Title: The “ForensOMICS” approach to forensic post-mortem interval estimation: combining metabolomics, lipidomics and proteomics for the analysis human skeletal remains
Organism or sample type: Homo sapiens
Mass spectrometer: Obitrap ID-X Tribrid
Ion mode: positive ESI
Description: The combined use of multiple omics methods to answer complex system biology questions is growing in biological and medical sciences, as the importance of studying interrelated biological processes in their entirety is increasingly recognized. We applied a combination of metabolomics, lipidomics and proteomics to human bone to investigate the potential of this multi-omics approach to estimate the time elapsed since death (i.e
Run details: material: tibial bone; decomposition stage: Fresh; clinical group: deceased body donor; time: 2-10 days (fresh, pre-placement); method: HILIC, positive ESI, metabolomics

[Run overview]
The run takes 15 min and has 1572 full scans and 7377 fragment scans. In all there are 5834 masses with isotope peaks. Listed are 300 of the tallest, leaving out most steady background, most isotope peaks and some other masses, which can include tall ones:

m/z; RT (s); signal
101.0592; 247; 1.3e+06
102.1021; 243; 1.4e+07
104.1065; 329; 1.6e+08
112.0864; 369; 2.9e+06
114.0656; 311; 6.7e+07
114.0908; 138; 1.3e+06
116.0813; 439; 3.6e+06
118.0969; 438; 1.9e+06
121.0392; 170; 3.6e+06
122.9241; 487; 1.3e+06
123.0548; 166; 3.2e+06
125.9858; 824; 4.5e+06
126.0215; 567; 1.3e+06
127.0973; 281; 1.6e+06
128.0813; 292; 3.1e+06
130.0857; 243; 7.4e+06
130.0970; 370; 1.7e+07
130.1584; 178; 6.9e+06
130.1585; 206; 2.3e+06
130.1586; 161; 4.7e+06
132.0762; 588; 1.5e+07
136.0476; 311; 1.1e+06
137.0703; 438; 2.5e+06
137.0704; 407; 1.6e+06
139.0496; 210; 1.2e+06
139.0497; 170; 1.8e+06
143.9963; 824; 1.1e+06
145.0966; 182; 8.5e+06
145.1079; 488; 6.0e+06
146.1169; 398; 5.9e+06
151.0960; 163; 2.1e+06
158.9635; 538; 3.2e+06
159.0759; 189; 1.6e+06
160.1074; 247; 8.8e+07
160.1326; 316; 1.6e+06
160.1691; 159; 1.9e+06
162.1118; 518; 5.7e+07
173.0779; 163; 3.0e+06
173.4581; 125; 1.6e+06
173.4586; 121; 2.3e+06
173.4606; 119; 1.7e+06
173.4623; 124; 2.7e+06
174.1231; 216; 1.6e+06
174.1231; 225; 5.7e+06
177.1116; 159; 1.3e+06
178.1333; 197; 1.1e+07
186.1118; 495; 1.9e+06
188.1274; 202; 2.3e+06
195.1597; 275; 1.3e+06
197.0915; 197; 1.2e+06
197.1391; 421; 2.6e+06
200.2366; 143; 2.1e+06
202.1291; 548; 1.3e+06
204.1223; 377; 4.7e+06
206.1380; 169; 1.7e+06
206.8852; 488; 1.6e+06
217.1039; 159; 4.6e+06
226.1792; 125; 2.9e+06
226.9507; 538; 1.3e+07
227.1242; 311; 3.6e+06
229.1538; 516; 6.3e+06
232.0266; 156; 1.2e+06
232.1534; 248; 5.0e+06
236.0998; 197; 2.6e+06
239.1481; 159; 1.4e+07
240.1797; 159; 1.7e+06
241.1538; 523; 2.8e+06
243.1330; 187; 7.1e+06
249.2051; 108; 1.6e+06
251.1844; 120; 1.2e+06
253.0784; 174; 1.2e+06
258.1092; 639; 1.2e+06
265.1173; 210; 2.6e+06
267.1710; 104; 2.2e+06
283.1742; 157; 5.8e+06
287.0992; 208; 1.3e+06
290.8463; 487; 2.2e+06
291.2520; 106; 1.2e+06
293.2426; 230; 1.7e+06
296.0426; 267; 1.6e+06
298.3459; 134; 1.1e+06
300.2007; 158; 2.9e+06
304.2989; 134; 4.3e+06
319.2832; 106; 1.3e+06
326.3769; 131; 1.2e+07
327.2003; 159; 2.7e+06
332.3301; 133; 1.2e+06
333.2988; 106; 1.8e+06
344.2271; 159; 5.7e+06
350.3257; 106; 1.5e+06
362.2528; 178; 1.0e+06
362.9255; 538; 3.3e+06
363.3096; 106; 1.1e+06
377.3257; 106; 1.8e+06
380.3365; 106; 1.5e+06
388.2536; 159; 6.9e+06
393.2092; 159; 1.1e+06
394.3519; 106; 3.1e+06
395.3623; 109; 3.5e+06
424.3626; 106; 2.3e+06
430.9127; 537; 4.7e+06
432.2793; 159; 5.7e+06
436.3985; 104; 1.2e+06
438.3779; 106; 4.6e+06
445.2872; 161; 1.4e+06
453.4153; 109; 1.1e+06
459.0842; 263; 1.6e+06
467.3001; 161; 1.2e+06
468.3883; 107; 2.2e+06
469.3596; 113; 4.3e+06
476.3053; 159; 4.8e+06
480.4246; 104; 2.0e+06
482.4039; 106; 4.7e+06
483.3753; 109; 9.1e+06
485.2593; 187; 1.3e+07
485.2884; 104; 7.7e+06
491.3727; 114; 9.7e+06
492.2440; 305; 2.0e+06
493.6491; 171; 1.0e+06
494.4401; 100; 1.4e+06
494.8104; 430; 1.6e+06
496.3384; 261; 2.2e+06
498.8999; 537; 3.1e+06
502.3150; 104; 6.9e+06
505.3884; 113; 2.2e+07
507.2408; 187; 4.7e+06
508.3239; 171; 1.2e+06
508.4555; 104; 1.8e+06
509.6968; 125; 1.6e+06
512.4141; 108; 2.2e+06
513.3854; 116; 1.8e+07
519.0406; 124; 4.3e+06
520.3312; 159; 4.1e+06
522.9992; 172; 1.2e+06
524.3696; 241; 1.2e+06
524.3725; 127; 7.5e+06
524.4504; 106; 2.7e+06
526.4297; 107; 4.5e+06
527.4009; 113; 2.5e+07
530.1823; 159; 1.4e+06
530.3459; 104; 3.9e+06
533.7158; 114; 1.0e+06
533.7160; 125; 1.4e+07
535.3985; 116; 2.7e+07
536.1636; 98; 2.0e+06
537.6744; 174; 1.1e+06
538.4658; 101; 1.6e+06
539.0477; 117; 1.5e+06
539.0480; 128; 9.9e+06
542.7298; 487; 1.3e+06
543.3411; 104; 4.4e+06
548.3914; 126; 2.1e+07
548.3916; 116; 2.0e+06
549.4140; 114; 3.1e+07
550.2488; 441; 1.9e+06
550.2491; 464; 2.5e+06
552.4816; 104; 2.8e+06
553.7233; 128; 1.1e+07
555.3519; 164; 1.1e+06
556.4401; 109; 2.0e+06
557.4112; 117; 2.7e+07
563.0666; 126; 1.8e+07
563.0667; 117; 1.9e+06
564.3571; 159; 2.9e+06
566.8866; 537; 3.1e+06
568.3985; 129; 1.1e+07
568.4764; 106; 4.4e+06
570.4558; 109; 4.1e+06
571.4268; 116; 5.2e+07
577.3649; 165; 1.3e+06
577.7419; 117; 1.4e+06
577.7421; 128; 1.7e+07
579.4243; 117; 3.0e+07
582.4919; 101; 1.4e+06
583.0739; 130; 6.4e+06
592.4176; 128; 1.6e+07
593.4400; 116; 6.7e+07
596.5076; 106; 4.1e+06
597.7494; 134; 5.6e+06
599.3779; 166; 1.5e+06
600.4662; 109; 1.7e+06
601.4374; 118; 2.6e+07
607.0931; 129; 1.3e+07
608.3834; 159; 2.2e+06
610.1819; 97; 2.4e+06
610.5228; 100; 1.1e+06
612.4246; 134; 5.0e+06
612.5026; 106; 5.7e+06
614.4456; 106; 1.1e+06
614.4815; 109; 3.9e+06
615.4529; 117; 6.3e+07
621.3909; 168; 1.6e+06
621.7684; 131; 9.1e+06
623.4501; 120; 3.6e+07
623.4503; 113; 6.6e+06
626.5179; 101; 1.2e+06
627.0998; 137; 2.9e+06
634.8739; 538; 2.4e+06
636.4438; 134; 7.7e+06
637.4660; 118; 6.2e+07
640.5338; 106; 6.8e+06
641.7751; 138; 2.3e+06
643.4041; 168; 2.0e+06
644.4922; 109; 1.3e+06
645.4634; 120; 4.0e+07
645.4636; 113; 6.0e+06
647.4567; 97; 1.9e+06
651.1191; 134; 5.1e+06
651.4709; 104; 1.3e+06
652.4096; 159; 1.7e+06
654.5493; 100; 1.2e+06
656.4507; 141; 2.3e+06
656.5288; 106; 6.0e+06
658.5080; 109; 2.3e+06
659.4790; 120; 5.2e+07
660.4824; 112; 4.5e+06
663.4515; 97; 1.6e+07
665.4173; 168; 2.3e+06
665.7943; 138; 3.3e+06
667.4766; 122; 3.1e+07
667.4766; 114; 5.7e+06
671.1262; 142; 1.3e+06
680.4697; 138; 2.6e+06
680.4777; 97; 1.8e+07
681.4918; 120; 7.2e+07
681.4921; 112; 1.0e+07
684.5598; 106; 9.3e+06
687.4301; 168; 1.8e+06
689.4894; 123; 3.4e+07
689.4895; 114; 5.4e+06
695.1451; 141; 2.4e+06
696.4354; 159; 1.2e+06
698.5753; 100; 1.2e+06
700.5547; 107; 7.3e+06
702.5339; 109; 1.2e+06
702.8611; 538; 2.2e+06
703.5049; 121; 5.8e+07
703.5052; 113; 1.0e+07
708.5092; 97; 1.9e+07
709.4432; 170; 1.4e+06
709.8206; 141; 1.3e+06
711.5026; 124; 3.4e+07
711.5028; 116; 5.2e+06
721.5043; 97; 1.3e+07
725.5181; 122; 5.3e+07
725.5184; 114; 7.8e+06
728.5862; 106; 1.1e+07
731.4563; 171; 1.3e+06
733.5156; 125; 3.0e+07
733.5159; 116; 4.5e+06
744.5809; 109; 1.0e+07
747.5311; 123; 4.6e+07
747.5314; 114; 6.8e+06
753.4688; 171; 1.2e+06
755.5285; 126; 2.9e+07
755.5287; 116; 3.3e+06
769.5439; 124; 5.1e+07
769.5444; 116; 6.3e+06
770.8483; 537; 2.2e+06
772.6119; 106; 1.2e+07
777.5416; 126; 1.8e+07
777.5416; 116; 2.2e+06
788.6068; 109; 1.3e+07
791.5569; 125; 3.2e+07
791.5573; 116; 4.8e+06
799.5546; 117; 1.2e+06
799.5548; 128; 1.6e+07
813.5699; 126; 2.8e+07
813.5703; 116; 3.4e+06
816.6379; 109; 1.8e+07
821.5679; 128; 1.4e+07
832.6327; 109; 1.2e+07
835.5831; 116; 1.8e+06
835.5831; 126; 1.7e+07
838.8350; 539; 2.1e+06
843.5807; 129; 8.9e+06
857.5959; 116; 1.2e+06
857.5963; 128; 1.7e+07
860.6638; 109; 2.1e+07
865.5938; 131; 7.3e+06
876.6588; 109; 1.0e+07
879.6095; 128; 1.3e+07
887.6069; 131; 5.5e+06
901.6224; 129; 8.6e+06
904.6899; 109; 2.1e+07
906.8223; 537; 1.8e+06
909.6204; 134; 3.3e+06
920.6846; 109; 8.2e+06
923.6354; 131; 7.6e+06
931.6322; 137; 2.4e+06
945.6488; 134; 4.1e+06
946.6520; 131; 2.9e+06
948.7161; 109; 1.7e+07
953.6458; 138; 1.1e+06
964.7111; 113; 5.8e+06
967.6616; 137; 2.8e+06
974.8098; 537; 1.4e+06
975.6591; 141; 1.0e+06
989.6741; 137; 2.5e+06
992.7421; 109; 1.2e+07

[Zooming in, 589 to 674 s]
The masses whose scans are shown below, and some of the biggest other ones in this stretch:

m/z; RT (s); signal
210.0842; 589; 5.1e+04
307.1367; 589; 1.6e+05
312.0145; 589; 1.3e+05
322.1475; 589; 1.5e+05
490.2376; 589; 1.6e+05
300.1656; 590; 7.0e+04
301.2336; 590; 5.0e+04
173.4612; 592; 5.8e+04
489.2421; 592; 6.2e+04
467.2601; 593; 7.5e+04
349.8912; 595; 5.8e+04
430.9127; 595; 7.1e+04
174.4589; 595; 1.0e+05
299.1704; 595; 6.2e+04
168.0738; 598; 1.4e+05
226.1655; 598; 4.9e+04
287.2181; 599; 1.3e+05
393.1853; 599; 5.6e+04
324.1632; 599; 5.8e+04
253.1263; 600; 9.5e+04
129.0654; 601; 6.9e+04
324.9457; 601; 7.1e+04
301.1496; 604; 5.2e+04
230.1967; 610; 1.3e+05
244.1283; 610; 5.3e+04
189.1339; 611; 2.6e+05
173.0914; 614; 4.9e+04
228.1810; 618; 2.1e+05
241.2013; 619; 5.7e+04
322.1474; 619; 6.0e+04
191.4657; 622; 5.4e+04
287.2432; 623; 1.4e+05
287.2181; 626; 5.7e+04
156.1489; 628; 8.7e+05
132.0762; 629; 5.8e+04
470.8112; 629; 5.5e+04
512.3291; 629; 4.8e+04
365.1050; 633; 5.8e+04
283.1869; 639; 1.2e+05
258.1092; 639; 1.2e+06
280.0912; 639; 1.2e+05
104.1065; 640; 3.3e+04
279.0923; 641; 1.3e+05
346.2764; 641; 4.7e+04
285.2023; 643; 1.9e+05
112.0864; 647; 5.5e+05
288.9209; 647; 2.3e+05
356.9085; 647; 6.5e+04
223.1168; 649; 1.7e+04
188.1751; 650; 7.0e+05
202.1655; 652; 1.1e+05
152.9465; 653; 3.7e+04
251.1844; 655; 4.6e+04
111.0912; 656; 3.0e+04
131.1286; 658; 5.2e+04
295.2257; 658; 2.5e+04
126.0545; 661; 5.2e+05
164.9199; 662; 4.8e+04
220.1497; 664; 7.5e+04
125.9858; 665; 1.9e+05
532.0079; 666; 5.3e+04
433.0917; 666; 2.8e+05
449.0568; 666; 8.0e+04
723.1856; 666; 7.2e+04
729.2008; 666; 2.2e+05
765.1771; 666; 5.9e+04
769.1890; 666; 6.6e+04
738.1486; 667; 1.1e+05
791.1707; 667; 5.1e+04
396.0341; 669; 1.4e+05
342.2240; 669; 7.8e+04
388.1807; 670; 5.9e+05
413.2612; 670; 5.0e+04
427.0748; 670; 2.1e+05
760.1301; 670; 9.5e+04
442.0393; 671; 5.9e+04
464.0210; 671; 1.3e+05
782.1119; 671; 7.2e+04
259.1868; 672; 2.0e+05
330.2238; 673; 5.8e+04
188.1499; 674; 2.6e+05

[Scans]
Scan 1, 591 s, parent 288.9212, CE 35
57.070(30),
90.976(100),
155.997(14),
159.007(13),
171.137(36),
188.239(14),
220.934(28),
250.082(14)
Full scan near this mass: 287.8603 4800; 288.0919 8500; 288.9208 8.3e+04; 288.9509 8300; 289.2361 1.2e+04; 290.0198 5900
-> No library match. No formula scored well.

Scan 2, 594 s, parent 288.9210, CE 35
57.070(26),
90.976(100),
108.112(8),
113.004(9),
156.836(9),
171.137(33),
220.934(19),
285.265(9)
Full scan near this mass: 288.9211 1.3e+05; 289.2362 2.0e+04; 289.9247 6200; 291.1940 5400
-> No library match. No formula scored well.

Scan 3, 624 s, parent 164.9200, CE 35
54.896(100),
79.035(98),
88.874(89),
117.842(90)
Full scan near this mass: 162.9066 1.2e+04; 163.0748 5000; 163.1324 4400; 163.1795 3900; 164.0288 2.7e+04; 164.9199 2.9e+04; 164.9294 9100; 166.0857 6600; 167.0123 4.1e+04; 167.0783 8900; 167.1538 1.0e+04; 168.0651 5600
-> Reads as inorganic or metal-containing ion.

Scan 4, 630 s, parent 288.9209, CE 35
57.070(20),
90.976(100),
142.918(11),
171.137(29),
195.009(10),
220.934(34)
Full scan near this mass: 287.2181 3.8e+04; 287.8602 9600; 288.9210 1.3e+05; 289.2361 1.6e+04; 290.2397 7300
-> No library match. No formula scored well.

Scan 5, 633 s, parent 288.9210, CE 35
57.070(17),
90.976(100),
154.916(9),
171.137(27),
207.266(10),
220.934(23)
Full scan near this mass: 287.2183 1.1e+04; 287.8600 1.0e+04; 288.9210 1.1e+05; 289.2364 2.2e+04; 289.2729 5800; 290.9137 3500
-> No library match. No formula scored well.

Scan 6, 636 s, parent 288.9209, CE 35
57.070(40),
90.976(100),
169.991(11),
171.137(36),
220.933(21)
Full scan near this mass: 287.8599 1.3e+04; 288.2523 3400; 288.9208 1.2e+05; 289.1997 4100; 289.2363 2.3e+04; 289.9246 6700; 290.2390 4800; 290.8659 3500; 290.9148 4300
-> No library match. No formula scored well.

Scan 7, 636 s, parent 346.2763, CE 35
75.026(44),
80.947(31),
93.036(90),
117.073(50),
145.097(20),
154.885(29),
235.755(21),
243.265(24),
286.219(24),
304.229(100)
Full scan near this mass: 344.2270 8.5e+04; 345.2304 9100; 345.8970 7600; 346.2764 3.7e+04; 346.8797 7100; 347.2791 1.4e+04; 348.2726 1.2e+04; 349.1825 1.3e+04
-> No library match. Tentative formulas, best first: C19H40NO2S+ 0.14. Mass differences fit C3H6 to 304.229.

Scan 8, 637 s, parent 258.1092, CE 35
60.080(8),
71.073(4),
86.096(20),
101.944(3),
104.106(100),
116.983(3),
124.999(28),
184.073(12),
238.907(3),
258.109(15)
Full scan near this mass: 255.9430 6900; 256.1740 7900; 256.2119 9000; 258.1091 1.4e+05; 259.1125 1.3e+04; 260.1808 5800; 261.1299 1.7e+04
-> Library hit: Glycero-3-phosphocholine; C8H20NO6P; [M+H]+; C[N+](C)(C)CCOP(=O)([O-])OCC(O)CO. Belongs to Lipids and lipid-like molecules > Glycerophospholipids.
Fragment ions:
258.109: C8H21NO6P+ (precursor)
184.073: C5H15NO4P+ (C3H6O2 lost)
124.999: C2H6O4P+
104.106: C5H14NO+
86.096: C5H12N+
60.080: C3H10N+

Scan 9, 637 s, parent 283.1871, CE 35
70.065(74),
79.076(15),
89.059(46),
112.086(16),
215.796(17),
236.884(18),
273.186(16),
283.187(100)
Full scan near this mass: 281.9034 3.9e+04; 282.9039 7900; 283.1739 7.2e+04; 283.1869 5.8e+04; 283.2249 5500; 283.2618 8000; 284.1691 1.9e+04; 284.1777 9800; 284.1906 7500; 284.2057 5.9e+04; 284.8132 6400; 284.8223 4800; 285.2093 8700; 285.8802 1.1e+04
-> Ion C12H23N6O2+, likely [M+H]+ of C12H22N6O2; structure open. Likely class: Carboxylic acids and derivatives. A better scan would help confirm this. The spectrum may be mixed.
Fragment ions:
283.187: C12H23N6O2+ (precursor)
112.086: C5H10N3+
70.065: C4H8N+

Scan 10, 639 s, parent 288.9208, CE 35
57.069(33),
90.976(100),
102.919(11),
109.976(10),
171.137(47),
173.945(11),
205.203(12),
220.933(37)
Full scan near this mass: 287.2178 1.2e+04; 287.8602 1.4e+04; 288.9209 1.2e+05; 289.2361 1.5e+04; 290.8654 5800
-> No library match. No formula scored well.

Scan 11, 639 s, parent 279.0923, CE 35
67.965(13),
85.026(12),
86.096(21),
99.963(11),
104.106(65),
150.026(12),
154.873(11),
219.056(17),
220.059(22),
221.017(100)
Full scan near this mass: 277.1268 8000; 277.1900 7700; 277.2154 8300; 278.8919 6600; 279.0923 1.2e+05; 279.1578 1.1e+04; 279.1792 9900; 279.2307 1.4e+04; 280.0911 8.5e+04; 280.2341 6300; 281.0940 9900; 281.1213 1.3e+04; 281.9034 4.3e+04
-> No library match. No formula scored well.

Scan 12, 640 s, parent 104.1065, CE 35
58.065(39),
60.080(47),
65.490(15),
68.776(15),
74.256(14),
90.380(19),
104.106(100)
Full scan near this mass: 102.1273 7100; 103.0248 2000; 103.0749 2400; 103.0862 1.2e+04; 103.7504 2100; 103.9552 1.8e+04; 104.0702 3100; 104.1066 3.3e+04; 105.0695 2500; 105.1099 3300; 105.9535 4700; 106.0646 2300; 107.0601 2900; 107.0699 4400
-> The ion is C5H14NO+. Likely class: Organonitrogen compounds. May be an in-source fragment.
Fragment ions:
104.106: C5H14NO+ (precursor)
60.080: C3H10N+ (C2H4O lost)
58.065: C3H8N+ (C2H6O lost)

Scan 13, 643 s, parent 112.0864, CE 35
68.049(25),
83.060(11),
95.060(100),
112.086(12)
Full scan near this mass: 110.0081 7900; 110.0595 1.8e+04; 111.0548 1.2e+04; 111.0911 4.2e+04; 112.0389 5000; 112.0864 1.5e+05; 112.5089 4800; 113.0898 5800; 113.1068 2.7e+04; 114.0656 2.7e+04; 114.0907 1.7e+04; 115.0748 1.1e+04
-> The ion is C5H10N3+. Likely class: Organonitrogen compounds.
Fragment ions:
112.086: C5H10N3+ (precursor)
95.060: C5H7N2+ (NH3 lost)
83.060: C4H7N2+ (CH3N lost)
68.049: C4H6N+ (CH4N2 lost)

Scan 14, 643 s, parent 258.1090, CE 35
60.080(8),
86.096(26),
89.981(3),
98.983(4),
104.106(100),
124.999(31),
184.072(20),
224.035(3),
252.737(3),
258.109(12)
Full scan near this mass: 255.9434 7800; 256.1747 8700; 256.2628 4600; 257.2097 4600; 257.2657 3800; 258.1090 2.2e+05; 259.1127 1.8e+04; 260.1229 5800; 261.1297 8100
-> [M+H]+ of Glycero-3-phosphocholine (C8H20NO6P); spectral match. C(O)(CO)COP(=O)([O-])OCC[N+](C)(C)C Isomers are not excluded. (Lipids and lipid-like molecules / Glycerophospholipids).
Fragment ions:
258.109: C8H21NO6P+ (precursor)
184.072: C5H15NO4P+ (C3H6O2 lost)
124.999: C2H6O4P+
104.106: C5H14NO+
98.983: H4O4P+
86.096: C5H12N+
60.080: C3H10N+

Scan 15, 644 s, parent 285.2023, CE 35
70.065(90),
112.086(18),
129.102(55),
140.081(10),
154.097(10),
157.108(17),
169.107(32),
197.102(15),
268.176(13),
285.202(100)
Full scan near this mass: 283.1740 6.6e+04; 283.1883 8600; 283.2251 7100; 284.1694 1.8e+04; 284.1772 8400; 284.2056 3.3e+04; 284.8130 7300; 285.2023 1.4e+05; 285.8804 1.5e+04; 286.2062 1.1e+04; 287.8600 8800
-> Ion C12H25N6O2+, likely [M+H]+ of C12H24N6O2; structure open. Likely class: Carboxylic acids and derivatives.
Fragment ions:
285.202: C12H25N6O2+ (precursor)
268.176: C12H22N5O2+ (NH3 lost)
197.102: C8H13N4O2+ (C4H12N2 lost)
169.107: C7H13N4O+
157.108: C6H13N4O+
154.097: C7H12N3O+
140.081: C6H10N3O+
129.102: C6H13N2O+
112.086: C5H10N3+
70.065: C4H8N+
Ranked candidates for C12H24N6O2 [M+H]+:
0.22 NC(N)=NCCCC(N)C(=O)NCC(=O)N1CCCC1 (in silico)
0.78 none of these

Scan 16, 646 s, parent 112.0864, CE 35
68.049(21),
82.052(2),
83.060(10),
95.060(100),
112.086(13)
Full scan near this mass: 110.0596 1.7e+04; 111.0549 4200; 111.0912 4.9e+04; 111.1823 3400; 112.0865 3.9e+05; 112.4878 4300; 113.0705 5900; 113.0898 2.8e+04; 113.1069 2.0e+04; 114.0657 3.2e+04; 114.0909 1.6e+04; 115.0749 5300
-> [M+H]+, C5H9N3, c1(CCN)c[nH]cn1, Histamine [level 2]. Belongs to Organic nitrogen compounds > Organonitrogen compounds.
Fragment ions:
112.086: C5H10N3+ (precursor)
95.060: C5H7N2+ (NH3 lost)
83.060: C4H7N2+ (CH3N lost)
68.049: C4H6N+ (CH4N2 lost)

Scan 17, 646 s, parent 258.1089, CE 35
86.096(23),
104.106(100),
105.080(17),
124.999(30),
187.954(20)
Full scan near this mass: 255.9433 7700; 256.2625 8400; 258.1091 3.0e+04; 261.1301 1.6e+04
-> The ion is C8H21NO6P+. Likely class: Glycerophospholipids.
Fragment ions:
124.999: C2H6O4P+
104.106: C5H14NO+
86.096: C5H12N+

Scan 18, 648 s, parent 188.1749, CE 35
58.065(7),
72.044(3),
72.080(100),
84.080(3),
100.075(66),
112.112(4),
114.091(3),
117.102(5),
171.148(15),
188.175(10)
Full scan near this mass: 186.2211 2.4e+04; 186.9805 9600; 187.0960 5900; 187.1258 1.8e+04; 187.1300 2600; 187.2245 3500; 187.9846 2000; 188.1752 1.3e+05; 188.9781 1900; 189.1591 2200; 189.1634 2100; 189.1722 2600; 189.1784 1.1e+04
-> N1-Acetylspermidine, C9H21N3O, [M+H]+, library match (level 2). SMILES CC(=O)NCCCNCCCCN Regioisomers cannot be ruled out by MS2. (Organic acids and derivatives > Carboximidic acids and derivatives).
Fragment ions:
188.175: C9H22N3O+ (precursor)
171.148: C9H19N2O+ (NH3 lost)
117.102: C5H13N2O+ from *NCCCNC(C)=O
114.091: C6H12NO+ (C3H10N2 lost)
112.112: C7H14N+ (C2H8N2O lost)
100.075: C5H10NO+ from *CCCNC(C)=O
84.080: C5H10N+
72.080: C4H10N+ from *CCCCN
72.044: C3H6NO+
58.065: C3H8N+

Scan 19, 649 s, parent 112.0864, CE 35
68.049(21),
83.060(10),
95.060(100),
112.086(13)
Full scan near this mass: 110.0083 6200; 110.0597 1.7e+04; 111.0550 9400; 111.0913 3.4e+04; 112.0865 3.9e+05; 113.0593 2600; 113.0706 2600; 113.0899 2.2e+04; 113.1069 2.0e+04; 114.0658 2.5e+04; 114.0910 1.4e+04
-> Neutral formula C5H9N3 ([M+H]+); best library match Histamine, SMILES NCCc1c[nH]cn1. Belongs to Organic nitrogen compounds / Organonitrogen compounds.
Fragment ions:
112.086: C5H10N3+ (precursor)
95.060: C5H7N2+ (NH3 lost)
83.060: C4H7N2+ (CH3N lost)
68.049: C4H6N+ (CH4N2 lost)

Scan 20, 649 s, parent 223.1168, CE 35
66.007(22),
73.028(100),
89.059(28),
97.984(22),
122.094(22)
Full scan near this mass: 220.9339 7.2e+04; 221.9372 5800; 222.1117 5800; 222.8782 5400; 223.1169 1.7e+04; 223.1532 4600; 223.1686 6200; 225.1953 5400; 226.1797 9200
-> The ion is C9H19O6+.
Fragment ions:
89.059: C4H9O2+
73.028: C3H5O2+

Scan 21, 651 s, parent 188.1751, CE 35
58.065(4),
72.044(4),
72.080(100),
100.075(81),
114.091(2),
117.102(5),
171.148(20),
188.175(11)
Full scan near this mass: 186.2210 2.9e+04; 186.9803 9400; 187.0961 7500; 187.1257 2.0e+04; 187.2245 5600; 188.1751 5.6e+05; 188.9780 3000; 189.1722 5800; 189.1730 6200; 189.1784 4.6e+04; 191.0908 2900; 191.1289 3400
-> Putatively N1-Acetylspermidine (C9H21N3O, [M+H]+): CC(=O)NCCCNCCCCN. Belongs to Organic acids and derivatives > Carboximidic acids and derivatives.
Fragment ions:
188.175: C9H22N3O+ (precursor)
171.148: C9H19N2O+ (NH3 lost)
117.102: C5H13N2O+ from *NCCCNC(C)=O
114.091: C6H12NO+ (C3H10N2 lost)
100.075: C5H10NO+ from *CCCNC(C)=O
72.080: C4H10N+ from *CCCCN
72.044: C3H6NO+
58.065: C3H8N+

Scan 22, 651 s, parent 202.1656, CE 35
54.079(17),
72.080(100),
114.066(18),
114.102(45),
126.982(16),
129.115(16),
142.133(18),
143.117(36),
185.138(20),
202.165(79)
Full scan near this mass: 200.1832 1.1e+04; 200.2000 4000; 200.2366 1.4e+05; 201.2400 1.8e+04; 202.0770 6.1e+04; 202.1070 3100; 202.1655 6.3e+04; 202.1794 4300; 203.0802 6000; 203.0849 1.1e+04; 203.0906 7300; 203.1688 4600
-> Ion C8H20N5O+, likely [M+H]+ of C8H19N5O; structure open. Likely class: Carboxylic acids and derivatives.
Fragment ions:
202.165: C8H20N5O+ (precursor)
185.138: C8H17N4O+ (NH3 lost)
143.117: C7H15N2O+ (CH5N3 lost)
142.133: C7H16N3+ (CH4N2O lost)
114.102: C5H12N3+ (C3H8N2O lost)
114.066: C4H8N3O+ (C4H12N2 lost)
72.080: C4H10N+
Ranked candidates for C8H19N5O [M+H]+:
0.06 N=C(N)NCCCCNC(=O)CCN (in silico)
0.04 2-amino-N-[4-(diaminomethylideneamino)butyl]propanamide, CC(N)C(=O)NCCCCN=C(N)N (in silico)
0.04 CNCC(=O)NCCCCNC(=N)N (in silico)
0.86 none of these

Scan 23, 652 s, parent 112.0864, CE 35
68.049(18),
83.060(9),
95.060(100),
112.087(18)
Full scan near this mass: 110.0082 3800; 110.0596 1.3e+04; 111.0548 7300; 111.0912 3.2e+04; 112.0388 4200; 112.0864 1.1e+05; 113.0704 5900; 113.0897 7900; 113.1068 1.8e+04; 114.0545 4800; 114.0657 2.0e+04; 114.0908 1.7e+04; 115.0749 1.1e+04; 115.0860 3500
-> Histamine, NCCc1c[nH]cn1; C5H9N3, [M+H]+. No standard was run. Likely class: Organonitrogen compounds.
Fragment ions:
112.087: C5H10N3+ (precursor)
95.060: C5H7N2+ (NH3 lost)
83.060: C4H7N2+ (CH3N lost)
68.049: C4H6N+ (CH4N2 lost)
Ranked candidates for C5H9N3 [M+H]+:
0.97 Histamine, NCCc1c[nH]cn1
0.03 none of these

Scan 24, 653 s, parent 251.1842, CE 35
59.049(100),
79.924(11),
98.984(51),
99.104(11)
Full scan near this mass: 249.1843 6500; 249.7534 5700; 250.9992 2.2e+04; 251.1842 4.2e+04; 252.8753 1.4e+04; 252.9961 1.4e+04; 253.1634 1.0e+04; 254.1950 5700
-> The ion is C12H27O5+. A better scan would help confirm this.
Fragment ions:
59.049: C3H7O+
Ranked candidates for C12H26O5 [M+H]+:
0.30 Tetrapropylene glycol, CC(O)COC(C)COC(C)COC(C)CO
0.70 none of these

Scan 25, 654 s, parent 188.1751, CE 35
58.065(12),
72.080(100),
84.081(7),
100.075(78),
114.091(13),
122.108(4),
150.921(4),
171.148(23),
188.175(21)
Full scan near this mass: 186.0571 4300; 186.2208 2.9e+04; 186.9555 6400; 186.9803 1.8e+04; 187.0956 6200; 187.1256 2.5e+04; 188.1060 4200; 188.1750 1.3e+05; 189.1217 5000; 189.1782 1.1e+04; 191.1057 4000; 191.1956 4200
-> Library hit: N1-Acetylspermidine; C9H21N3O; [M+H]+; CC(=O)NCCCNCCCCN. Belongs to Carboximidic acids and derivatives.
Fragment ions:
188.175: C9H22N3O+ (precursor)
171.148: C9H19N2O+ (NH3 lost)
114.091: C6H12NO+ (C3H10N2 lost)
100.075: C5H10NO+ from *CCCNC(C)=O
84.081: C5H10N+
72.080: C4H10N+ from *CCCCN
58.065: C3H8N+

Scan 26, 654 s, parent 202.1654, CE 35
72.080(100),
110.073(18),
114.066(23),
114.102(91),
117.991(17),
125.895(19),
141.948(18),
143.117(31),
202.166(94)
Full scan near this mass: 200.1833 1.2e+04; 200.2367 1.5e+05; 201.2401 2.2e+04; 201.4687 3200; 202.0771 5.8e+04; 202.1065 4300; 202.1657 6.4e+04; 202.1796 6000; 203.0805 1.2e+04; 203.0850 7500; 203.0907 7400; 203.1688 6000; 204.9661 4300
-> Ion C8H20N5O+, likely [M+H]+ of C8H19N5O; structure open. Likely class: Carboxylic acids and derivatives.
Fragment ions:
202.166: C8H20N5O+ (precursor)
143.117: C7H15N2O+ (CH5N3 lost)
114.102: C5H12N3+ (C3H8N2O lost)
114.066: C4H8N3O+ (C4H12N2 lost)
72.080: C4H10N+
Ranked candidates for C8H19N5O [M+H]+:
0.06 N=C(N)NCCCCNC(=O)CCN (in silico)
0.04 2-amino-N-[4-(diaminomethylideneamino)butyl]propanamide, CC(N)C(=O)NCCCCN=C(N)N (in silico)
0.04 CNCC(=O)NCCCCNC(=N)N (in silico)
0.86 none of these

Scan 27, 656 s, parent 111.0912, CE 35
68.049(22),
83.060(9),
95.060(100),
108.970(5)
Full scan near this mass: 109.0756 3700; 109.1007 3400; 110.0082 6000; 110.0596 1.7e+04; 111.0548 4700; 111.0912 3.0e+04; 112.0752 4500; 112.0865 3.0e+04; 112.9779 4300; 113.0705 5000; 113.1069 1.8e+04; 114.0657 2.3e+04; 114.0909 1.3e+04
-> The ion is C6H11N2+.
Fragment ions:
95.060: C5H7N2+ (CH4 lost)
83.060: C4H7N2+ (C2H4 lost)
68.049: C4H6N+ (C2H5N lost)

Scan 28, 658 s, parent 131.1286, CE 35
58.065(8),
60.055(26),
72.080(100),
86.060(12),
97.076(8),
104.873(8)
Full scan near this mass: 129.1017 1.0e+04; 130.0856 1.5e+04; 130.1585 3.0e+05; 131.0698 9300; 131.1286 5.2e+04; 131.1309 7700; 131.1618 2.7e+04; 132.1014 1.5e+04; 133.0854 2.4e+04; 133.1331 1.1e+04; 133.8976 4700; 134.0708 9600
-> [M+H]+ of C5H14N4; best candidate, uncertain: Agmatine, N=C(N)NCCCCN. Likely class: Organonitrogen compounds.
Fragment ions:
72.080: C4H10N+ (CH5N3 lost)
58.065: C3H8N+ (C2H7N3 lost)
Ranked candidates for C5H14N4 [M+H]+:
0.52 Agmatine, N=C(N)NCCCCN
0.48 none of these

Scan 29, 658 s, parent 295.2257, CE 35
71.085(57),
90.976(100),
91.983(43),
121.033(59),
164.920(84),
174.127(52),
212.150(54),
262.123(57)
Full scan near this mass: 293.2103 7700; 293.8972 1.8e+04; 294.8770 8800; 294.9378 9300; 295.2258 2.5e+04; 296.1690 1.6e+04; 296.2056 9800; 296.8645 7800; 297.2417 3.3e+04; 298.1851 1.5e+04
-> The ion is C18H31O3+. A better scan would help confirm this. Some main peaks are unassigned, so the spectrum may be mixed.

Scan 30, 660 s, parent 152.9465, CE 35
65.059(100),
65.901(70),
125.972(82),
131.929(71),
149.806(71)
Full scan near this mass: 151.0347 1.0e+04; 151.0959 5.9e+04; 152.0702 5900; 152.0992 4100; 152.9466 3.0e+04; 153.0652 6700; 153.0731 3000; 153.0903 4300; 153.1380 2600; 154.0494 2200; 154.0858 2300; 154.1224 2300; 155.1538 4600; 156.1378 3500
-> Reads as inorganic or metal-containing ion.

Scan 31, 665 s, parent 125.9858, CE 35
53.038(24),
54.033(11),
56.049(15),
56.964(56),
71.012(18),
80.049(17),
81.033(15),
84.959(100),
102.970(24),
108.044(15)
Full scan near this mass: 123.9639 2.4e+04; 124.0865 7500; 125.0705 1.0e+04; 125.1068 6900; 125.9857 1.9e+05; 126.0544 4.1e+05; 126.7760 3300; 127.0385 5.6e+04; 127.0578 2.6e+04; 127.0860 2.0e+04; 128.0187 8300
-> Likely calcium adduct ion: CaC3H4NO2+. The spectrum may be mixed.

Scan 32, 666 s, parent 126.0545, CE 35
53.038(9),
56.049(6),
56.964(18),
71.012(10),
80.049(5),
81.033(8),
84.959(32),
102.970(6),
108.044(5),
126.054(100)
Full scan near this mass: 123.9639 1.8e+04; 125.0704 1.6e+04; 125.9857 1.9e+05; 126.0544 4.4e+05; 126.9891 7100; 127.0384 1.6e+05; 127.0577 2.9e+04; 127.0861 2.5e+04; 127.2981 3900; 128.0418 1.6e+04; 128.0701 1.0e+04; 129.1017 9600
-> Ion C6H8NO2+, likely [M+H]+ of C6H7NO2; structure open.

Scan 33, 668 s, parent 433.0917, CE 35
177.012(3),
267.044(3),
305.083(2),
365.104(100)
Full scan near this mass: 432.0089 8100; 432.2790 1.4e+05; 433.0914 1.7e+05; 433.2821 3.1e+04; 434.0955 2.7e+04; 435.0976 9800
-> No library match. Tentative formulas, best first: C19H22NaO8S+ 0.19.

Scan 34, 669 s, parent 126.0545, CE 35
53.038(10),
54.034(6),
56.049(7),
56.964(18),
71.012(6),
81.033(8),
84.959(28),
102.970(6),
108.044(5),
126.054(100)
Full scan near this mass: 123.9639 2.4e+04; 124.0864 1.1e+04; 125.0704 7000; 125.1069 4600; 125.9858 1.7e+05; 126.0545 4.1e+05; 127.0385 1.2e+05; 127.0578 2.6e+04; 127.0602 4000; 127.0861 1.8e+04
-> Ion C6H8NO2+, likely [M+H]+ of C6H7NO2; structure open.

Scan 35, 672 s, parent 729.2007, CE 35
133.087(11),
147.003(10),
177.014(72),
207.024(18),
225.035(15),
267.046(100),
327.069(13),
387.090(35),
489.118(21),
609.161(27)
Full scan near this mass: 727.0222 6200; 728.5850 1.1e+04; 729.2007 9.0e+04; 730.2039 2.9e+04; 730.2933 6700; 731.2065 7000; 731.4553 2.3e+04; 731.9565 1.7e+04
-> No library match. No formula scored well.

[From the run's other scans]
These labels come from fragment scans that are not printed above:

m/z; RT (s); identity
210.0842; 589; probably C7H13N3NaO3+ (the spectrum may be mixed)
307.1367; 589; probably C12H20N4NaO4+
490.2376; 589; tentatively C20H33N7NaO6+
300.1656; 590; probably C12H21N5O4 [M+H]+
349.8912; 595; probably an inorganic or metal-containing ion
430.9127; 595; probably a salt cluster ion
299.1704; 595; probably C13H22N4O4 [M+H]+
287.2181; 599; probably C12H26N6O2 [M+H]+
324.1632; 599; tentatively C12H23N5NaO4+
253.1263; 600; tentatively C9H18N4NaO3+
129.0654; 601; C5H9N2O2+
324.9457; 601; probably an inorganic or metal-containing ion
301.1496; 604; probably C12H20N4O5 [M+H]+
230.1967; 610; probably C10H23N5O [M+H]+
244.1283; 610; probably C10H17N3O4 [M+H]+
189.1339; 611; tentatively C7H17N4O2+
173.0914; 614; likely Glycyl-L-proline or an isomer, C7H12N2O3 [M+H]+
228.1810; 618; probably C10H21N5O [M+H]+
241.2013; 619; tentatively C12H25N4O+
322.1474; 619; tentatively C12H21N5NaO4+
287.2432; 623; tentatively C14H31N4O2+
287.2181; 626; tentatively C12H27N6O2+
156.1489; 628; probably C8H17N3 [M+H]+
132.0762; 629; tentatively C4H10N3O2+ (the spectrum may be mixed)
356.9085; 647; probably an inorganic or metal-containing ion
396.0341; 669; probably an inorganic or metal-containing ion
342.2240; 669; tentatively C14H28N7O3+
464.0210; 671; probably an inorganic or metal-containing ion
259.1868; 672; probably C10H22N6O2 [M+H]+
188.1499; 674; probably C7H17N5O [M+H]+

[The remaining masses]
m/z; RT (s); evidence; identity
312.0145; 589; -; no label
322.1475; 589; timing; probably [M+Na]+ of the molecule that gives 300.1656 (C12H21N5O4)
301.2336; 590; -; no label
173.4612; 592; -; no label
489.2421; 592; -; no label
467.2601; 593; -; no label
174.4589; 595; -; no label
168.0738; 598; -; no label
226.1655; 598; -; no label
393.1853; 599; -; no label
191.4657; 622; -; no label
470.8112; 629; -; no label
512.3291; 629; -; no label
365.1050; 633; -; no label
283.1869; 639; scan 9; probably C12H22N6O2 [M+H]+ (the spectrum may be mixed)
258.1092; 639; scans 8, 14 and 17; putatively Glycero-3-phosphocholine, C8H20NO6P [M+H]+
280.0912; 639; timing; probably [M+Na]+ of the molecule that gives 258.1092 (putatively Glycero-3-phosphocholine)
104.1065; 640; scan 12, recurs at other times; C5H14NO+ (perhaps background, or a peak's tail)
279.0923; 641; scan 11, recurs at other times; no label (perhaps background, or a peak's tail)
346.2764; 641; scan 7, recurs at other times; no label (perhaps background, or a peak's tail)
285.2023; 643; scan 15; probably C12H24N6O2 [M+H]+
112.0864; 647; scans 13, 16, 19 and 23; putatively Histamine, C5H9N3 [M+H]+
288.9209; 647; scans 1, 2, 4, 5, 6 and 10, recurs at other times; no label (perhaps background, or a peak's tail)
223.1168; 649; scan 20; C9H19O6+
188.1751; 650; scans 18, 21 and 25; putatively N1-Acetylspermidine, C9H21N3O [M+H]+
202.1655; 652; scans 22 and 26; probably C8H19N5O [M+H]+
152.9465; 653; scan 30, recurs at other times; probably an inorganic or metal-containing ion (perhaps background, or a peak's tail)
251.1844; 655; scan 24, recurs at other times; probably C12H27O5+ (perhaps background, or a peak's tail)
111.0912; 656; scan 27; C6H11N2+
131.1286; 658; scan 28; tentatively Agmatine, C5H14N4 [M+H]+
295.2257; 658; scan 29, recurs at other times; probably C18H31O3+ (the spectrum may be mixed) (perhaps background, or a peak's tail)
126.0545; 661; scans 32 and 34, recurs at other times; probably C6H7NO2 [M+H]+ (perhaps background, or a peak's tail)
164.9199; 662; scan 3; probably an inorganic or metal-containing ion
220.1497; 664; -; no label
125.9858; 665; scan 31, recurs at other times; probably a calcium adduct ion (perhaps background, or a peak's tail)
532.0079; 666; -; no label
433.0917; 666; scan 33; no label
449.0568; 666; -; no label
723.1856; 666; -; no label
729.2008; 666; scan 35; no label
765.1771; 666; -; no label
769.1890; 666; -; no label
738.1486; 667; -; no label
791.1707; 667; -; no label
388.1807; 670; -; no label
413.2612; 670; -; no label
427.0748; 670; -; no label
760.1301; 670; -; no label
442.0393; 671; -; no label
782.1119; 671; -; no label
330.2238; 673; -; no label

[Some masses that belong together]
- At 590 s, 2 masses probably come from one molecule, C12H21N5O4: 300.1656 [M+H]+ and 322.1475 [M+Na]+.
- At 639 s, 2 masses probably come from one molecule, putatively Glycero-3-phosphocholine (C8H20NO6P): 258.1092 [M+H]+ and 280.0912 [M+Na]+.